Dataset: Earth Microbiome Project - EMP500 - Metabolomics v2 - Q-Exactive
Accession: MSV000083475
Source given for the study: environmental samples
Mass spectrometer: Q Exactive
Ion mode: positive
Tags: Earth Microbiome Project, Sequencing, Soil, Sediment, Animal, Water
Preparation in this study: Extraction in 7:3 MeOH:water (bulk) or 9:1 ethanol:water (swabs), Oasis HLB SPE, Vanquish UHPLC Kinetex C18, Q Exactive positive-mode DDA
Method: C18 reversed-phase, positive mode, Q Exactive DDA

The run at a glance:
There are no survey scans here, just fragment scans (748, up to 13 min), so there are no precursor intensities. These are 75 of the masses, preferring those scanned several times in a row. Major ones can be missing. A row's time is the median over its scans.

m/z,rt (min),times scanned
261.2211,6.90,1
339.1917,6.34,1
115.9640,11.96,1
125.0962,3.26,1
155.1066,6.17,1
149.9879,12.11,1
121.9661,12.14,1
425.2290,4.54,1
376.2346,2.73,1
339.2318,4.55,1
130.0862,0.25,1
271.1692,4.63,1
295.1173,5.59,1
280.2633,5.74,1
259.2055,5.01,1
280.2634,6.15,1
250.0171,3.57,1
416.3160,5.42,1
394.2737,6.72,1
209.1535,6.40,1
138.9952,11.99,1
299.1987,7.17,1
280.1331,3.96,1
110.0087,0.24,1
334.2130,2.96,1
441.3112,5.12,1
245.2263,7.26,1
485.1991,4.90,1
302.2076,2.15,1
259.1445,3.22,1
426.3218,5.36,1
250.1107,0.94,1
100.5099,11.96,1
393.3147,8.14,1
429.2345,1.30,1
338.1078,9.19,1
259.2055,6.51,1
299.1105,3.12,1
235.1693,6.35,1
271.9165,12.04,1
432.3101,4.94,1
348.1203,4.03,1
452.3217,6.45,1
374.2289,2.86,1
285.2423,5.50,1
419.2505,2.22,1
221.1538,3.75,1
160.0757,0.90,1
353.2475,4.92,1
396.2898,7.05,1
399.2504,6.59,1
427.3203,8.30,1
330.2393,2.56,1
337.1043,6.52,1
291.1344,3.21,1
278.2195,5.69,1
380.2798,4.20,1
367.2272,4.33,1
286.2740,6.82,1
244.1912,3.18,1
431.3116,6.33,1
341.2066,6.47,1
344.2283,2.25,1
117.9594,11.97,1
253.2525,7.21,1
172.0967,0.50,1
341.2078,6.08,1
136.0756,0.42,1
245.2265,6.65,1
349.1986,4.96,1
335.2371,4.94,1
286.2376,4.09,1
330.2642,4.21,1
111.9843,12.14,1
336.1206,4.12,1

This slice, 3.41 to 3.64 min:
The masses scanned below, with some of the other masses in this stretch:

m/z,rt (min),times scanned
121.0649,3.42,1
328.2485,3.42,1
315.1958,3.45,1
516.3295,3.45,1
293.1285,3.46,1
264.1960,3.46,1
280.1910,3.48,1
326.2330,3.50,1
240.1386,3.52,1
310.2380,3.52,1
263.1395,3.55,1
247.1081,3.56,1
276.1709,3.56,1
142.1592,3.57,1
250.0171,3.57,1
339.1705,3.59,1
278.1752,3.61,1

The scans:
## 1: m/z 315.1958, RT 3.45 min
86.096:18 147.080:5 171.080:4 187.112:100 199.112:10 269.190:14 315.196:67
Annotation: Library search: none. No formula scored well. Mass differences fit CH2O2 to 269.190. Fragments with one fitting formula: 86.096 C5H12N+.

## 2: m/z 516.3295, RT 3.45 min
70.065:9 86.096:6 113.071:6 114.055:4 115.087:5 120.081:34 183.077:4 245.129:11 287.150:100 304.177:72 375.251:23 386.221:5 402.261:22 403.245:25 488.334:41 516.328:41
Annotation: Best ion formula, uncertain: C26H42N7O4+.
Peak assignments:
  516.328: precursor
  488.334: C25H42N7O3+ loss of CO
  403.245: C20H31N6O3+
  402.261: C20H32N7O2+
  375.251: C19H31N6O2+
  304.177: C15H22N5O2+
  287.150: C15H19N4O2+
  245.129: C14H17N2O2+
  183.077: C8H11N2O3+
  120.081: C8H10N+
  115.087: C5H11N2O+
  114.055: C5H8NO2+
  113.071: C5H9N2O+
  86.096: C5H12N+
  70.065: C4H8N+

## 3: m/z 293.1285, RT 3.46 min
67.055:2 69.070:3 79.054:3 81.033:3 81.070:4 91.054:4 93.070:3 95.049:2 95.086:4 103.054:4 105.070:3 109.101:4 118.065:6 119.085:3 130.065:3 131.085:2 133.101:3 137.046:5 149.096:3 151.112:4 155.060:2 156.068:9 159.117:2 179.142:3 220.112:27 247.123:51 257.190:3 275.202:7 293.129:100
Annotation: The ion is C18H17N2O2+.
Chance of each structure for C18H16N2O2 [M+H]+:
  O=C(O)C1Cc2c([nH]c3ccccc23)C(c2ccccc2)N1, p=17%
  2-(1H-indol-3-ylmethylideneamino)-3-phenylpropanoic acid, O=C(O)C(Cc1ccccc1)N=Cc1c[nH]c2ccccc12, p=4%
  something else, p=79%
Peak assignments:
  293.129: precursor
  247.123: C17H15N2+ loss of CH2O2
  220.112: C16H14N+ loss of C2H3NO2
  156.068: C10H8N2+•
  155.060: C10H7N2+
  149.096: C10H13O+
  133.101: C10H13+
  131.085: C10H11+
  130.065: C9H8N+
  119.085: C9H11+
  118.065: C8H8N+
  105.070: C8H9+
  103.054: C8H7+
  95.086: C7H11+
  95.049: C6H7O+
  93.070: C7H9+
  91.054: C7H7+
  81.070: C6H9+
  81.033: C5H5O+
  79.054: C6H7+
  69.070: C5H9+
  67.055: C5H7+

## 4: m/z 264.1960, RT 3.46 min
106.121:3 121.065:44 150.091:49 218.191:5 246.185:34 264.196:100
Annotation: Likely formula C16H25NO2 ([M+H]+, ion C16H26NO2+). Likely class: Phenol ethers.
Chance of each structure for C16H25NO2 [M+H]+:
  N-Desmethylvenlafaxine, CNCC(c1ccc(OC)cc1)C1(O)CCCCC1, p=27%
  something else, p=73%
Peak assignments:
  264.196: precursor
  246.185: C16H24NO+ loss of H2O
  150.091: C9H12NO+
  121.065: C8H9O+

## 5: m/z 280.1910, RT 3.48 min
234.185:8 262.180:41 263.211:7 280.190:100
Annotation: Likely formula C16H25NO3 ([M+H]+, ion C16H26NO3+).
Peak assignments:
  280.190: precursor
  262.180: C16H24NO2+ loss of H2O
  234.185: C15H24NO+ loss of CH2O2

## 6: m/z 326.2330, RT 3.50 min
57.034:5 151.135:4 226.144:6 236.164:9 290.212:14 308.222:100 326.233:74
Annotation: Likely formula C18H31NO4 ([M+H]+, ion C18H32NO4+).
Chance of each structure for C18H31NO4 [M+H]+:
  O=C1CCCC=C1CCCCCCCC1NC(CO)C(O)C1O, p=12%
  8-[3-(7-carboxyheptyl)-1H-azirin-2-yl]octanoic acid, O=C(O)CCCCCCCC1=C(CCCCCCCC(=O)O)N1, p=5%
  10-Nitrolinoleic acid, CCCCCC=CCC(=CCCCCCCCC(=O)O)[N+](=O)[O-], p=3%
  3-amino-5,7-dihydroxyoctadeca-8,10,12-trienoic acid, CCCCCC=CC=CC=CC(O)CC(O)CC(N)CC(=O)O, p=3%
  something else, p=77%
Peak assignments:
  326.233: precursor
  308.222: C18H30NO3+ loss of H2O
  290.212: C18H28NO2+ loss of 2 H2O
  236.164: C14H22NO2+ loss of C4H10O2
  226.144: C12H20NO3+
  57.034: C3H5O+

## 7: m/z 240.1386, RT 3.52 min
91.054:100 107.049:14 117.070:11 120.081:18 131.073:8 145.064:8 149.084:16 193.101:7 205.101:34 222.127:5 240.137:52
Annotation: Tentatively 3-amino-1,4-diphenylbutan-2-one, NC(Cc1ccccc1)C(=O)Cc1ccccc1 (C16H17NO, [M+H]+).
Chance of each structure for C16H17NO [M+H]+:
  3-amino-1,4-diphenylbutan-2-one, NC(Cc1ccccc1)C(=O)Cc1ccccc1, p=50%
  something else, p=50%
Peak assignments:
  240.137: precursor
  222.127: C16H16N+ loss of H2O
  205.101: C16H13+ loss of H2O + NH3
  193.101: C15H13+ loss of CH5NO
  149.084: C9H11NO+•
  145.064: C10H9O+ loss of C6H9N
  120.081: C8H10N+
  117.070: C9H9+
  107.049: C7H7O+
  91.054: C7H7+

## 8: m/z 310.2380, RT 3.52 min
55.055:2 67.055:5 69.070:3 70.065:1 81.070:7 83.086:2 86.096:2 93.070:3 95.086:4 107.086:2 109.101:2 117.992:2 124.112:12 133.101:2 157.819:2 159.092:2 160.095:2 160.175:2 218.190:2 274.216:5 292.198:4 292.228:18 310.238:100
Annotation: The ion is C18H32NO3+.
Peak assignments:
  310.238: precursor
  292.228: C18H30NO2+ loss of H2O
  274.216: C18H28NO+ loss of 2 H2O
  218.190: C15H24N+ loss of C3H8O3
  133.101: C10H13+
  124.112: C8H14N+
  109.101: C8H13+
  107.086: C8H11+
  95.086: C7H11+
  93.070: C7H9+
  86.096: C5H12N+
  83.086: C6H11+
  81.070: C6H9+
  70.065: C4H8N+
  69.070: C5H9+
  67.055: C5H7+
  55.055: C4H7+

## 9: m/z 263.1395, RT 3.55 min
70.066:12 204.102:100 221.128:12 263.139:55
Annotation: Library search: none. Tentative formulas, best first: C14H19N2O3+, score 0.56. Assuming C14H19N2O3+: peaks explained: 221.128 C12H17N2O2+, 204.102 C12H14NO2+, 70.066 C4H8N+. Mass differences fit C2H2O to 221.128.

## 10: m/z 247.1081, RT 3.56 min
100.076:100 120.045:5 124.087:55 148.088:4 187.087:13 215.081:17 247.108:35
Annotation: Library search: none. No formula scored well. Mass differences fit CH4O to 215.081, C2H4O2 to 187.087. Fragments with one fitting formula: 124.087 C6H10N3+, 100.076 C5H10NO+.

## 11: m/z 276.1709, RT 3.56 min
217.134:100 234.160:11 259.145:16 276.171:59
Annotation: Best ion formula, uncertain: C15H22N3O2+.
Peak assignments:
  276.171: precursor
  259.145: C15H19N2O2+ loss of NH3
  234.160: C13H20N3O+ loss of C2H2O
  217.134: C13H17N2O+ loss of C2H5NO

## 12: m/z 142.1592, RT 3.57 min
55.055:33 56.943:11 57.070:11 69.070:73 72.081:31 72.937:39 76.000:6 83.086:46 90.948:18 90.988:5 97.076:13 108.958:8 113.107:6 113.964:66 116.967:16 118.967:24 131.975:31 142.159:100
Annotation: The ion is C9H20N+.

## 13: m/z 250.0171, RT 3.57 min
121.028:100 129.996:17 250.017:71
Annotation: Likely formula C11H7NO4S ([M+H]+, ion C11H8NO4S+).
Chance of each structure for C11H7NO4S [M+H]+:
  O=C(O)c1csc(C(=O)c2ccc(O)cc2)n1 (in silico), p=8%
  O=C(O)c1csc(C(=O)c2ccccc2O)n1 (in silico), p=4%
  something else, p=88%
Peak assignments:
  250.017: precursor
  129.996: C4H4NO2S+
  121.028: C7H5O2+

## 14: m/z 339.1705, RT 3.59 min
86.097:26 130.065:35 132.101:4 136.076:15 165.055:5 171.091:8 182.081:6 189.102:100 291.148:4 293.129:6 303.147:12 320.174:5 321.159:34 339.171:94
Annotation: Likely formula C20H22N2O3 ([M+H]+, ion C20H23N2O3+).
Peak assignments:
  339.171: precursor
  321.159: C20H21N2O2+ loss of H2O
  293.129: C18H17N2O2+ loss of C2H6O
  291.148: C19H19N2O+ loss of CH4O2
  189.102: C11H13N2O+
  182.081: C9H12NO3+
  171.091: C11H11N2+
  165.055: C9H9O3+
  136.076: C8H10NO+
  132.101: C6H14NO2+
  130.065: C9H8N+
  86.097: C5H12N+

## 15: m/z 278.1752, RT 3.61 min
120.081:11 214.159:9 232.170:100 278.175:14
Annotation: Likely formula C16H23NO3 ([M+H]+, ion C16H24NO3+). Likely class: Carboxylic acids and derivatives.
Chance of each structure for C16H23NO3 [M+H]+:
  CCCCCC(=O)CNC(Cc1ccccc1)C(=O)O (in silico), p=18%
  something else, p=82%
Peak assignments:
  278.175: precursor
  232.170: C15H22NO+ loss of CH2O2
  214.159: C15H20N+ loss of CH2O2 + H2O
  120.081: C8H10N+

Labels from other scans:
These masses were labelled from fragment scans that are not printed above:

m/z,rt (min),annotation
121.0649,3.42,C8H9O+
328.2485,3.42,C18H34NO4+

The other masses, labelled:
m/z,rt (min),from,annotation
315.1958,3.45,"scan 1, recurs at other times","unassigned (perhaps background, or a peak's tail)"
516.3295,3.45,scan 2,tentatively C26H42N7O4+
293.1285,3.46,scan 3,C18H17N2O2+
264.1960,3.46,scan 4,probably C16H25NO2 [M+H]+
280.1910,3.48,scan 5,probably C16H25NO3 [M+H]+
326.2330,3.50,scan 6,probably C18H31NO4 [M+H]+
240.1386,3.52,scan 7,"tentatively 3-amino-1,4-diphenylbutan-2-one, C16H17NO [M+H]+"
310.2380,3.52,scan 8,C18H32NO3+
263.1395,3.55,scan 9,unassigned
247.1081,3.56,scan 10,unassigned
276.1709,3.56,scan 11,tentatively C15H22N3O2+
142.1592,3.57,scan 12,probably C9H20N+
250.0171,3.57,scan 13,probably C11H7NO4S [M+H]+
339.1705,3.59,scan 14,probably C20H22N2O3 [M+H]+
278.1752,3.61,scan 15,probably C16H23NO3 [M+H]+